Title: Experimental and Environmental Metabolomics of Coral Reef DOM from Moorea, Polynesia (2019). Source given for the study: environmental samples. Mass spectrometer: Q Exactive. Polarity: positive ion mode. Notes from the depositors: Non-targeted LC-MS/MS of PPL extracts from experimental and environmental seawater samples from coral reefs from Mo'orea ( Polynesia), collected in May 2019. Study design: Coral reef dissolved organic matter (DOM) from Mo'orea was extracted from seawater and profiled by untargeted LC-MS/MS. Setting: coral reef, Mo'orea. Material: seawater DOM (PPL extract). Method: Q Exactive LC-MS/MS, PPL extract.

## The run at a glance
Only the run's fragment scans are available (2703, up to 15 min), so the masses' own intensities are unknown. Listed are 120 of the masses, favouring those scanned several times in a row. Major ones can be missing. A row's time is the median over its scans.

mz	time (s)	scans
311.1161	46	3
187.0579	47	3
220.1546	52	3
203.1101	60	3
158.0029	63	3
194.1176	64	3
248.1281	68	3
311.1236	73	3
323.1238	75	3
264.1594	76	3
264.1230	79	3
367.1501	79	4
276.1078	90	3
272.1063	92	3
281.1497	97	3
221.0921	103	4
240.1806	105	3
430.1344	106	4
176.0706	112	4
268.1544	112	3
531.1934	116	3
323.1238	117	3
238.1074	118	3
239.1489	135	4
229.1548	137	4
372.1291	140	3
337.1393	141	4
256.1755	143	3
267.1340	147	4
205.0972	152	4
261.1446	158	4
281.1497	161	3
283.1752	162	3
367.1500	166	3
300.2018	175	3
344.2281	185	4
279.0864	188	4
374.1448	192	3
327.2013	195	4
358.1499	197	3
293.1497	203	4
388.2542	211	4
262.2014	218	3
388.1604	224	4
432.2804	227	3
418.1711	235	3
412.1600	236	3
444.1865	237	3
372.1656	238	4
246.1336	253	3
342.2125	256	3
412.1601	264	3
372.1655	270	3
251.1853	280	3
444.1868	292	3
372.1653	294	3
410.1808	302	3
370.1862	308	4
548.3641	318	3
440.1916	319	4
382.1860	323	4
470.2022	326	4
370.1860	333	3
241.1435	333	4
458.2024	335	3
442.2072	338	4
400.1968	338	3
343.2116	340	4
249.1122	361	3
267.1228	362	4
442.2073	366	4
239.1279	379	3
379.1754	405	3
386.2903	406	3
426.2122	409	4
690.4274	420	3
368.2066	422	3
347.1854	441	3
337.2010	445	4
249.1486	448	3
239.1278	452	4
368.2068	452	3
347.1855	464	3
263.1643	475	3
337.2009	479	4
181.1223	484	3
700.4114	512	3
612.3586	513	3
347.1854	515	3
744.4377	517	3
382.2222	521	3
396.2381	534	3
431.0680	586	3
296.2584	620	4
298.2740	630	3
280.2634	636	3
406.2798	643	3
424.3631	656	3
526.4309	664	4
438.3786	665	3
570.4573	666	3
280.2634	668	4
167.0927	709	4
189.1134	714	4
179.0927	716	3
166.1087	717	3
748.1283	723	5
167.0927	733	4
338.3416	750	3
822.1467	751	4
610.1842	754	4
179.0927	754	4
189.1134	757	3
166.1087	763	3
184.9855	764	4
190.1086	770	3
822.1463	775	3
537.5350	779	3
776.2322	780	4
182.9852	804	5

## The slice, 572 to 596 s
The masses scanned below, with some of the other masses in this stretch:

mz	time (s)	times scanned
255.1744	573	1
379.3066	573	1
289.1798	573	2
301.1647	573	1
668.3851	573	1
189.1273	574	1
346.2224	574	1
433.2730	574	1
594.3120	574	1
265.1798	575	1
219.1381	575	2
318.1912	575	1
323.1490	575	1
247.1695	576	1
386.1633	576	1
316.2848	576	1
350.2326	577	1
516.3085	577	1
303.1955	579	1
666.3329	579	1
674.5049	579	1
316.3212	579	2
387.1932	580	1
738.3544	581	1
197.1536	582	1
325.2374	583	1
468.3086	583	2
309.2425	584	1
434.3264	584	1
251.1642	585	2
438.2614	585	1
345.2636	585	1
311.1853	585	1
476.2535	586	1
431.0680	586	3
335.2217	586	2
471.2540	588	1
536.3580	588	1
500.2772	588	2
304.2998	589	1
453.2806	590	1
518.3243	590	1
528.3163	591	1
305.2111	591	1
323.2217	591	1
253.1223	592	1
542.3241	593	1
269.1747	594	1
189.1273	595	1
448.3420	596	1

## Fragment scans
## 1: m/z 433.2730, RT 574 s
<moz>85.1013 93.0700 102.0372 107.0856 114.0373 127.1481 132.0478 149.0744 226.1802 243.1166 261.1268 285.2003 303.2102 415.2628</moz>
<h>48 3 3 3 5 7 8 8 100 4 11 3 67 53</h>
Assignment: Ion C21H41N2O5S+, likely [M+H]+ of C21H40N2O5S; structure open. Confidence 0.98.
Peak formulas, by exact mass: 85.1013 = C6H13+; 114.0373 = C5H8NS+; 127.1481 = C9H19+; 132.0478 = C5H10NOS+; 149.0744 = C5H13N2OS+; 226.1802 = C13H24NO2+; 261.1268 = C11H21N2O3S+; 303.2102 = C15H31N2O2S+; 415.2628 = C21H39N2O4S+ loss of H2O

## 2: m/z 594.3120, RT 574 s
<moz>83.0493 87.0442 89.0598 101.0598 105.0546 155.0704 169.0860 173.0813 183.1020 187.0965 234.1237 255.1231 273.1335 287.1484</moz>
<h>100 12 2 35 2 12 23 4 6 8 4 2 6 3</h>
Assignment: Ion C27H48NO13+, likely [M+NH4]+ of C27H44O13; structure open. Confidence 0.98.
Peak formulas, by exact mass: 83.0493 = C5H7O+; 87.0442 = C4H7O2+; 101.0598 = C5H9O2+; 155.0704 = C8H11O3+; 169.0860 = C9H13O3+; 173.0813 = C8H13O4+; 183.1020 = C10H15O3+; 187.0965 = C9H15O4+; 273.1335 = C13H21O6+

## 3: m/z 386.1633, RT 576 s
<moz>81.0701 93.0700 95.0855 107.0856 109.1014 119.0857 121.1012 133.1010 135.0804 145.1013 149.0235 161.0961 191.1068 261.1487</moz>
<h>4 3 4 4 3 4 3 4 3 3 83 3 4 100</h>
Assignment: Tentative composition C18H28NO6S+. Confidence 0.84.
Peak formulas, by exact mass: 95.0855 = C7H11+; 149.0235 = C8H5O3+; 261.1487 = C16H21O3+

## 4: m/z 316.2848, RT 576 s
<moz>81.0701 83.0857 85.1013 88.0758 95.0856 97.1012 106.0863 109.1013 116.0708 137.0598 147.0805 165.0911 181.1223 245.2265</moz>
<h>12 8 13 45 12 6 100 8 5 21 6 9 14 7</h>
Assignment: The ion is C18H38NO3+. Confidence 1.00.
Peak formulas, by exact mass: 81.0701 = C6H9+; 83.0857 = C6H11+; 85.1013 = C6H13+; 95.0856 = C7H11+; 97.1012 = C7H13+; 109.1013 = C8H13+; 245.2265 = C18H29+

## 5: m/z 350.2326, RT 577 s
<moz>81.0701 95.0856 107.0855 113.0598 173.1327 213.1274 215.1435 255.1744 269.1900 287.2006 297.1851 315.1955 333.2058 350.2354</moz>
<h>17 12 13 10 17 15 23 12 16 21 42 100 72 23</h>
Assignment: Ion C20H32NO4+, likely [M+NH4]+ of C20H28O4; structure open. Confidence 0.98.
Peak formulas, by exact mass: 81.0701 = C6H9+; 95.0856 = C7H11+; 107.0855 = C8H11+; 113.0598 = C6H9O2+; 173.1327 = C13H17+; 215.1435 = C15H19O+; 255.1744 = C18H23O+; 269.1900 = C19H25O+; 287.2006 = C19H27O2+ loss of CH5NO2; 297.1851 = C20H25O2+ loss of 2 H2O + NH3; 315.1955 = C20H27O3+ loss of H2O + NH3; 333.2058 = C20H29O4+ loss of NH3; 350.2354 = C20H32NO4+ (precursor)

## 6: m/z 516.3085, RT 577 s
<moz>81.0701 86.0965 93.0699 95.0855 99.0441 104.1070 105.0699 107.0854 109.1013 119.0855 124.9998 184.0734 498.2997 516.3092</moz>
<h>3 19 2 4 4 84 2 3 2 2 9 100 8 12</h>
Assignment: Lipid: LPC 18:4 (C26H46NO7P, [M+H]+). The chain is known only by its carbons and double bonds.
Peak formulas, by exact mass: 86.0965 = C5H12N+; 104.1070 = C5H14NO+; 124.9998 = C2H6O4P+; 184.0734 = C5H15NO4P+; 516.3092 = C26H47NO7P+ (precursor)

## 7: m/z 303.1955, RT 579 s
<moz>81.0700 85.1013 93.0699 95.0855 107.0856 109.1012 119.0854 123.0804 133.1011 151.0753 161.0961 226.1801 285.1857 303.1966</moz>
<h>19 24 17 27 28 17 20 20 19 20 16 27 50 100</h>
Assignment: The ion is C19H27O3+. Confidence 1.00.
Peak formulas, by exact mass: 81.0700 = C6H9+; 85.1013 = C6H13+; 93.0699 = C7H9+; 95.0855 = C7H11+; 107.0856 = C8H11+; 109.1012 = C8H13+; 119.0854 = C9H11+; 123.0804 = C8H11O+; 133.1011 = C10H13+; 151.0753 = C9H11O2+; 161.0961 = C11H13O+; 285.1857 = C19H25O2+ loss of H2O; 303.1966 = C19H27O3+ (precursor)

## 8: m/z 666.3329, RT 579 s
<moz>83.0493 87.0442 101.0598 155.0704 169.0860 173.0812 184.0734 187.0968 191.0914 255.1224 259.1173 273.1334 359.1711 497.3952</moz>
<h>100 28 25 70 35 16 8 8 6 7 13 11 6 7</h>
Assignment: Ion C30H52NO15+, likely [M+NH4]+ of C30H48O15; structure open. Confidence 0.98. Likely class: Carboxylic acids and derivatives.
Peak formulas, by exact mass: 83.0493 = C5H7O+; 87.0442 = C4H7O2+; 101.0598 = C5H9O2+; 155.0704 = C8H11O3+; 169.0860 = C9H13O3+; 173.0812 = C8H13O4+; 187.0968 = C9H15O4+; 191.0914 = C8H15O5+; 255.1224 = C13H19O5+; 259.1173 = C12H19O6+; 273.1334 = C13H21O6+; 359.1711 = C17H27O8+

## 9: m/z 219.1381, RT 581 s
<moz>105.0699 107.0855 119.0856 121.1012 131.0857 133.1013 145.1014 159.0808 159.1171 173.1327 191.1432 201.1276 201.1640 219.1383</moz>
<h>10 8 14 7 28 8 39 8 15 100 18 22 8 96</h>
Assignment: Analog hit: parthenolide | C=C1C(=O)OC2C1CCC(C)=CCCC1(C)OC21 | [M+H-H2O]+ | delta -12.0000 | -C. That gives C14H19O2+. The scaffold is a hypothesis.
Peak formulas, by exact mass: 105.0699 = C8H9+; 107.0855 = C8H11+; 119.0856 = C9H11+; 121.1012 = C9H13+ loss of C5H6O2; 131.0857 = C10H11+ loss of C4H8O2; 133.1013 = C10H13+ loss of C4H6O2; 145.1014 = C11H13+ loss of C3H6O2; 159.0808 = C11H11O+ loss of C3H8O; 159.1171 = C12H15+ loss of C2H4O2; 173.1327 = C13H17+ loss of CH2O2; 191.1432 = C13H19O+ loss of CO; 201.1276 = C14H17O+ loss of H2O; 219.1383 = C14H19O2+ (precursor)

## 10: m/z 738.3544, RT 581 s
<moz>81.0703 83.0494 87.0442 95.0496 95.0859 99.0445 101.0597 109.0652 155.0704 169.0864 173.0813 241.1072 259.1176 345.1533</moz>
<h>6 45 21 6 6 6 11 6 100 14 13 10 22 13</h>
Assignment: Ion C33H56NO17+, likely [M+NH4]+ of C33H52O17; structure open. Confidence 0.95. Likely class: Carboxylic acids and derivatives.
Peak formulas, by exact mass: 81.0703 = C6H9+; 83.0494 = C5H7O+; 87.0442 = C4H7O2+; 95.0496 = C6H7O+; 95.0859 = C7H11+; 99.0445 = C5H7O2+; 101.0597 = C5H9O2+; 109.0652 = C7H9O+; 155.0704 = C8H11O3+; 169.0864 = C9H13O3+; 173.0813 = C8H13O4+; 241.1072 = C12H17O5+; 259.1176 = C12H19O6+

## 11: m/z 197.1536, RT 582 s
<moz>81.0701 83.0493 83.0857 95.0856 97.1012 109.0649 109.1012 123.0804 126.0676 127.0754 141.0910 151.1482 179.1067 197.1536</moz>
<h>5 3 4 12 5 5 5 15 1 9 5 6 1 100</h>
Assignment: The ion is C12H21O2+. Confidence 1.00.
Peak formulas, by exact mass: 81.0701 = C6H9+; 83.0493 = C5H7O+; 83.0857 = C6H11+; 95.0856 = C7H11+; 97.1012 = C7H13+; 109.0649 = C7H9O+ loss of C5H12O; 109.1012 = C8H13+ loss of C4H8O2; 123.0804 = C8H11O+ loss of C4H10O; 127.0754 = C7H11O2+ loss of C5H10; 141.0910 = C8H13O2+ loss of C4H8; 151.1482 = C11H19+ loss of CH2O2; 197.1536 = C12H21O2+ (precursor)

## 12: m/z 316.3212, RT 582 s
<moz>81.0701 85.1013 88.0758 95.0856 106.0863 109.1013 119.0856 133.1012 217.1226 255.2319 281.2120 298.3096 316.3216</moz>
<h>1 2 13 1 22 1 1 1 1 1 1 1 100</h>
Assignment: The ion is C19H42NO2+. Confidence 1.00.
Peak formulas, by exact mass: 85.1013 = C6H13+; 95.0856 = C7H11+; 298.3096 = C19H40NO+ loss of H2O; 316.3216 = C19H42NO2+ (precursor)

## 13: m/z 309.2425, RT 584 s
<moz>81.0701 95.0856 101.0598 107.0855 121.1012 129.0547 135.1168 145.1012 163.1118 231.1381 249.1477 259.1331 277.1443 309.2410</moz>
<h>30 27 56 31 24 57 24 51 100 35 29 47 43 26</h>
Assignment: The ion is C19H33O3+. Confidence 0.99.
Peak formulas, by exact mass: 81.0701 = C6H9+; 95.0856 = C7H11+; 101.0598 = C5H9O2+; 107.0855 = C8H11+; 121.1012 = C9H13+; 129.0547 = C6H9O3+; 135.1168 = C10H15+; 145.1012 = C11H13+; 163.1118 = C11H15O+; 309.2410 = C19H33O3+ (precursor)

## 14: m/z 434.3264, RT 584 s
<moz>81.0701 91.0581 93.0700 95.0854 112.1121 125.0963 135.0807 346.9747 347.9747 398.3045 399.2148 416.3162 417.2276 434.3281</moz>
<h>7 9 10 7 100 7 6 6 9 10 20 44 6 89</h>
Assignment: The ion is C26H44NO4+. Confidence 1.00.
Peak formulas, by exact mass: 81.0701 = C6H9+; 93.0700 = C7H9+; 95.0854 = C7H11+; 112.1121 = C7H14N+; 125.0963 = C8H13O+; 135.0807 = C9H11O+; 398.3045 = C26H40NO2+ loss of 2 H2O; 416.3162 = C26H42NO3+ loss of H2O; 434.3281 = C26H44NO4+ (precursor)

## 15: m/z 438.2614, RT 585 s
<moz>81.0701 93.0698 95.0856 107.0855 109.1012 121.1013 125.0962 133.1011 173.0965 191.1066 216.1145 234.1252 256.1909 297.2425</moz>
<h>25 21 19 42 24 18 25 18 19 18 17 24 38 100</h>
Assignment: lysophosphatidylethanolamine; LPE 15:1; C20H40NO7P; [M+H]+. Double-bond position and branching are not determined.
Peak formulas, by exact mass: 81.0701 = C6H9+; 93.0698 = C7H9+; 95.0856 = C7H11+; 107.0855 = C8H11+; 109.1012 = C8H13+; 121.1013 = C9H13+; 125.0962 = C8H13O+; 133.1011 = C10H13+; 173.0965 = C12H13O+; 191.1066 = C12H15O2+; 234.1252 = C10H21NO3P+; 256.1909 = C14H26NO3+; 297.2425 = C18H33O3+

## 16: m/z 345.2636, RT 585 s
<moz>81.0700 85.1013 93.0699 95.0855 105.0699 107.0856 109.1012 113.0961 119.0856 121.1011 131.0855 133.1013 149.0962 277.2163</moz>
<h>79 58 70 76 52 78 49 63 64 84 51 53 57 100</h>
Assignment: A weak lead: FA 18:1;O3 methyl ester, C19H36O5, [M+H]+. Confidence 0.52.
Peak formulas, by exact mass: 81.0700 = C6H9+; 85.1013 = C6H13+; 93.0699 = C7H9+; 95.0855 = C7H11+; 105.0699 = C8H9+; 107.0856 = C8H11+; 109.1012 = C8H13+; 113.0961 = C7H13O+; 119.0856 = C9H11+; 121.1011 = C9H13+; 131.0855 = C10H11+; 133.1013 = C10H13+; 149.0962 = C10H13O+; 277.2163 = C18H29O2+

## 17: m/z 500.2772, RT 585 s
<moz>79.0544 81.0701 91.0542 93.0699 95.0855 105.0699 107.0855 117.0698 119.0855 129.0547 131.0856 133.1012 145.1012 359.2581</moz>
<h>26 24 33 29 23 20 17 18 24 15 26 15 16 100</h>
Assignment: Fragments are those of a lysophosphatidylethanolamine. Mass fits LPE 20:5, C25H42NO7P, as [M+H]+. Double-bond position and branching are not determined.
Peak formulas, by exact mass: 79.0544 = C6H7+; 81.0701 = C6H9+; 91.0542 = C7H7+; 93.0699 = C7H9+; 95.0855 = C7H11+; 105.0699 = C8H9+; 107.0855 = C8H11+; 117.0698 = C9H9+; 119.0855 = C9H11+; 129.0547 = C6H9O3+; 131.0856 = C10H11+; 133.1012 = C10H13+; 145.1012 = C11H13+; 359.2581 = C23H35O3+

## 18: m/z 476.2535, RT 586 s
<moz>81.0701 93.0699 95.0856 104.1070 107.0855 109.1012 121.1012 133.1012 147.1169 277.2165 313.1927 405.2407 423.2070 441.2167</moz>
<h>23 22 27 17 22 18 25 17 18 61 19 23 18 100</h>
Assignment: Mass differences fit H2O + NH3 to 441.2167. Small ions: 147.1169 C11H15+, 133.1012 C10H13+, 121.1012 C9H13+, 109.1012 C8H13+, 107.0855 C8H11+, 104.1070 C5H14NO+, 95.0856 C7H11+, 93.0699 C7H9+, 81.0701 C6H9+. Often a marker: 104.1070 (choline); isomers are possible. No confident formula. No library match.

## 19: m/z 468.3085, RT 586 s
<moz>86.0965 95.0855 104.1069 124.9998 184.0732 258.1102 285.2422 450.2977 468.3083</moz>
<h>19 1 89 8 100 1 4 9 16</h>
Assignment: Fragments are those of a lysophosphatidylcholine. Mass fits LPC 14:0, C22H46NO7P, as [M+H]+. Branching and the place of the chain on the backbone are not determined.
Peak formulas, by exact mass: 86.0965 = C5H12N+; 104.1069 = C5H14NO+; 124.9998 = C2H6O4P+; 184.0732 = C5H15NO4P+; 450.2977 = C22H45NO6P+ loss of H2O; 468.3083 = C22H47NO7P+ (precursor)

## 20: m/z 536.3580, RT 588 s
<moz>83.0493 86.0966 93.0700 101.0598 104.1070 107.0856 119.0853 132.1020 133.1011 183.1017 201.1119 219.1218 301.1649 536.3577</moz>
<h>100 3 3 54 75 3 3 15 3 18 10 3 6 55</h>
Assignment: The ion is C30H50NO7+. Confidence 0.94.
Peak formulas, by exact mass: 83.0493 = C5H7O+; 101.0598 = C5H9O2+; 104.1070 = C5H14NO+; 132.1020 = C6H14NO2+; 183.1017 = C10H15O3+; 201.1119 = C10H17O4+; 301.1649 = C15H25O6+; 536.3577 = C30H50NO7+ (precursor)

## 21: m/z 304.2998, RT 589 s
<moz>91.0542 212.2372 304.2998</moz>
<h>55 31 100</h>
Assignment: [M]+ of C21H38N: Benzododecinium, CCCCCCCCCCCC[N+](C)(C)Cc1ccccc1, or an isomer much like it. Confidence 0.97.
Peak formulas, by exact mass: 91.0542 = C7H7+; 212.2372 = C14H30N+ loss of C7H8; 304.2998 = C21H38N+ (precursor)

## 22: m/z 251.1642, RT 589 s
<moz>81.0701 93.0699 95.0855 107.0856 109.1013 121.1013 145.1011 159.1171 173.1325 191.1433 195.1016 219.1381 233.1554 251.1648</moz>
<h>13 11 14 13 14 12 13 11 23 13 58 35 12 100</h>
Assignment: Ion C15H23O3+, likely [M+H]+ of C15H22O3; structure open. Confidence 0.94.
Peak formulas, by exact mass: 81.0701 = C6H9+; 93.0699 = C7H9+; 95.0855 = C7H11+; 107.0856 = C8H11+; 109.1013 = C8H13+; 121.1013 = C9H13+; 145.1011 = C11H13+; 159.1171 = C12H15+ loss of C3H8O3; 173.1325 = C13H17+ loss of C2H6O3; 191.1433 = C13H19O+ loss of C2H4O2; 195.1016 = C11H15O3+ loss of C4H8; 219.1381 = C14H19O2+ loss of CH4O; 251.1648 = C15H23O3+ (precursor)

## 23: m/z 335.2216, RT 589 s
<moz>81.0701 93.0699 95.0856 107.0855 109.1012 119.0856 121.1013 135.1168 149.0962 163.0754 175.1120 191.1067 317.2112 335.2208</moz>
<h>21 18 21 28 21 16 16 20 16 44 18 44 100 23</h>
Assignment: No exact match. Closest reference: FA 18:2;O3 ([M+H-2H2O]+ 293.2111), shifted by +42.0106 (+C2H2O). Ion formula C20H31O4+. The link is tentative.
Peak formulas, by exact mass: 81.0701 = C6H9+; 93.0699 = C7H9+; 95.0856 = C7H11+; 107.0855 = C8H11+; 109.1012 = C8H13+; 119.0856 = C9H11+; 121.1013 = C9H13+; 135.1168 = C10H15+; 149.0962 = C10H13O+; 163.0754 = C10H11O2+; 175.1120 = C12H15O+; 191.1067 = C12H15O2+; 317.2112 = C20H29O3+ loss of H2O; 335.2208 = C20H31O4+ (precursor)

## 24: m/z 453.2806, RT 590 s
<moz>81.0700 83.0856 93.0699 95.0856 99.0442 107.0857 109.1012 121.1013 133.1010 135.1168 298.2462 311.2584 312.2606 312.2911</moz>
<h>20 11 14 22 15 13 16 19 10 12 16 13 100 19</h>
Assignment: Tentative composition C21H43NO7P+. The selected precursor is its M+1 isotope peak. Confidence 0.89.

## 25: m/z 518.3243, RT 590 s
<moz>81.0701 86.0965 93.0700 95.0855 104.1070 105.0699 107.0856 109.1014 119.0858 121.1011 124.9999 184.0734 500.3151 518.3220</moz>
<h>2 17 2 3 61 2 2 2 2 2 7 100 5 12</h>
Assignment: LPC 18:3, C26H48NO7P, [M+H]+; lysophosphatidylcholine by its class-specific fragments.
Peak formulas, by exact mass: 86.0965 = C5H12N+; 104.1070 = C5H14NO+; 124.9999 = C2H6O4P+; 184.0734 = C5H15NO4P+; 500.3151 = C26H47NO6P+ loss of H2O; 518.3220 = C26H49NO7P+ (precursor)

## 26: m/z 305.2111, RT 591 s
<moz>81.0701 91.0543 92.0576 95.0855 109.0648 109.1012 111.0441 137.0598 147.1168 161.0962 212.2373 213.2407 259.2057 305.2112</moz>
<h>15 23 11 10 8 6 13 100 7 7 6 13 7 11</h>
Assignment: The ion is C19H29O3+. Confidence 0.98.
Peak formulas, by exact mass: 81.0701 = C6H9+; 91.0543 = C7H7+; 95.0855 = C7H11+; 109.0648 = C7H9O+; 109.1012 = C8H13+; 111.0441 = C6H7O2+; 137.0598 = C8H9O2+; 147.1168 = C11H15+; 161.0962 = C11H13O+; 259.2057 = C18H27O+ loss of CH2O2; 305.2112 = C19H29O3+ (precursor)

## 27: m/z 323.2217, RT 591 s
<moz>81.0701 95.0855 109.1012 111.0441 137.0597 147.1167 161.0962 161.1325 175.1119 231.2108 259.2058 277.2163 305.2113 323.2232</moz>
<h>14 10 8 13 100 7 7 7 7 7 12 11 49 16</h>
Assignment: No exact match. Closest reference: 5-(1,2,4a,5-tetramethyl-7-oxo-3,4,8,8a-tetrahydro-2H-naphthalen-1-yl)-3-methylpentanoic acid, CC1=CC(=O)CC2C1(C)CCC(C)C2(C)CCC(C)CC(=O)O ([M+H]+ 321.2424), shifted by +1.9793 (+O -CH2). Likely C19H30O4, observed as [M+H]+. Treat the relationship as a lead only.
Peak formulas, by exact mass: 81.0701 = C6H9+; 95.0855 = C7H11+; 109.1012 = C8H13+; 111.0441 = C6H7O2+; 137.0597 = C8H9O2+; 147.1167 = C11H15+; 161.0962 = C11H13O+; 161.1325 = C12H17+; 175.1119 = C12H15O+; 259.2058 = C18H27O+ loss of CH2O2 + H2O; 305.2113 = C19H29O3+ loss of H2O; 323.2232 = C19H31O4+ (precursor)

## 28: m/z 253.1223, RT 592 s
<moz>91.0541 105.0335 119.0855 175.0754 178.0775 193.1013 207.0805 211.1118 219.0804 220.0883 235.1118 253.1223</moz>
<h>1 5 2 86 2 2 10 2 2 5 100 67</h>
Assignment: Ion C17H17O2+, likely [M+H]+ of C17H16O2; structure open. Confidence 0.99.
Peak formulas, by exact mass: 105.0335 = C7H5O+; 175.0754 = C11H11O2+ loss of C6H6; 207.0805 = C15H11O+ loss of C2H6O; 235.1118 = C17H15O+ loss of H2O; 253.1223 = C17H17O2+ (precursor)

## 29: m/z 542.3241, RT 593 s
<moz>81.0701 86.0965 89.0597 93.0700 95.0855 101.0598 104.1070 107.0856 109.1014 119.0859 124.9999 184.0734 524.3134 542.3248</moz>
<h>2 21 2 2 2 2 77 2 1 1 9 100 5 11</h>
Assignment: Lipid: LPC 20:5 (C28H48NO7P, [M+H]+). The chain is known only by its carbons and double bonds.
Peak formulas, by exact mass: 86.0965 = C5H12N+; 104.1070 = C5H14NO+; 124.9999 = C2H6O4P+; 184.0734 = C5H15NO4P+; 524.3134 = C28H47NO6P+ loss of H2O; 542.3248 = C28H49NO7P+ (precursor)

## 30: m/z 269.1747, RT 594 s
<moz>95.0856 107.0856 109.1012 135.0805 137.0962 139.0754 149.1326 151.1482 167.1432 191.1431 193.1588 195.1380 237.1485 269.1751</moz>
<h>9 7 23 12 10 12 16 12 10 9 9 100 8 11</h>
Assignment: Ion C15H25O4+, likely [M+H]+ of C15H24O4; structure open. Confidence 0.91.
Peak formulas, by exact mass: 95.0856 = C7H11+; 107.0856 = C8H11+; 109.1012 = C8H13+; 135.0805 = C9H11O+; 137.0962 = C9H13O+; 139.0754 = C8H11O2+; 149.1326 = C11H17+; 151.1482 = C11H19+; 167.1432 = C11H19O+; 191.1431 = C13H19O+ loss of C2H6O3; 193.1588 = C13H21O+ loss of C2H4O3; 195.1380 = C12H19O2+ loss of C3H6O2; 237.1485 = C14H21O3+ loss of CH4O; 269.1751 = C15H25O4+ (precursor)

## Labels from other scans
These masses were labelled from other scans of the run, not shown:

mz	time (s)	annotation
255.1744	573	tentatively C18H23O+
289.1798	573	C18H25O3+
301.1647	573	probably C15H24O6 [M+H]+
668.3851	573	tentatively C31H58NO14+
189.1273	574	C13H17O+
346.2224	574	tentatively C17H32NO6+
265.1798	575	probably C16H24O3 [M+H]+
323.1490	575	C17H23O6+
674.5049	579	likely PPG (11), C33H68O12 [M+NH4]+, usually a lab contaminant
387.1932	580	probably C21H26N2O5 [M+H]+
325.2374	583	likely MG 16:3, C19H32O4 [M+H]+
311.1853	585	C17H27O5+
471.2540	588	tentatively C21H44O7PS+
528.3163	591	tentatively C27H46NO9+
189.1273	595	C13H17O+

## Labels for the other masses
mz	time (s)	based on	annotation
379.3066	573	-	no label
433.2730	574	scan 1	probably C21H40N2O5S [M+H]+
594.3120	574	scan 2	probably C27H44O13 [M+NH4]+
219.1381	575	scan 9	C14H19O2+
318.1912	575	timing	probably [M+NH4]+ of the molecule that gives 301.1647 (C15H24O6)
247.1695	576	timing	probably [M+H-H2O]+ of the molecule that gives 265.1798 (C16H24O3)
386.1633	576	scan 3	tentatively C18H28NO6S+
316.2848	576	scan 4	C18H38NO3+
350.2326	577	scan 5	probably C20H28O4 [M+NH4]+
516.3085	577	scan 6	LPC 18:4, C26H46NO7P [M+H]+
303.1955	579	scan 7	C19H27O3+
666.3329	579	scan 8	probably C30H48O15 [M+NH4]+
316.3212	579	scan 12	C19H42NO2+
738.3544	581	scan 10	probably C33H52O17 [M+NH4]+
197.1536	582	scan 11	C12H21O2+
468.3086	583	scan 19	LPC 14:0, C22H46NO7P [M+H]+
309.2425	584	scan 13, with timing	probably [M+H-2H2O]+ of the molecule that gives 345.2636 (tentatively FA 18:1;O3 methyl ester)
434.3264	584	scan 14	C26H44NO4+
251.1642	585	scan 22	probably C15H22O3 [M+H]+
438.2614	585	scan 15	LPE 15:1, C20H40NO7P [M+H]+
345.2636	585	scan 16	tentatively FA 18:1;O3 methyl ester, C19H36O5 [M+H]+
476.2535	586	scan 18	no label
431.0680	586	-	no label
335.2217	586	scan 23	C20H31O4+
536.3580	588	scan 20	C30H50NO7+
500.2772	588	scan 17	LPE 20:5, C25H42NO7P [M+H]+
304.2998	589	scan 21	Benzododecinium or an isomer, C21H38N [M]+, usually a lab contaminant
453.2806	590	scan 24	perhaps an isotope peak of C21H43NO7P+
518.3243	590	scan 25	LPC 18:3, C26H48NO7P [M+H]+
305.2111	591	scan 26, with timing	probably [M+H-H2O]+ of the molecule that gives 323.2217 (C19H30O4)
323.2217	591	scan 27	probably C19H30O4 [M+H]+
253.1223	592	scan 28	probably C17H16O2 [M+H]+
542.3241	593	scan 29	LPC 20:5, C28H48NO7P [M+H]+
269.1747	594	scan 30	probably C15H24O4 [M+H]+
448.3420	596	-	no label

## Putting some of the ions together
- At 573 s, 2 masses probably come from one molecule, C15H24O6: 301.1647 [M+H]+ and 318.1912 [M+NH4]+.
- At 575 s, 2 masses probably come from one molecule, C16H24O3: 265.1798 [M+H]+ and 247.1695 [M+H-H2O]+.
- At 585 s, 2 masses probably come from one molecule, tentatively FA 18:1;O3 methyl ester (C19H36O5): 345.2636 [M+H]+ and 309.2425 [M+H-2H2O]+.
- At 591 s, 2 masses probably come from one molecule, C19H30O4: 323.2217 [M+H]+ and 305.2111 [M+H-H2O]+.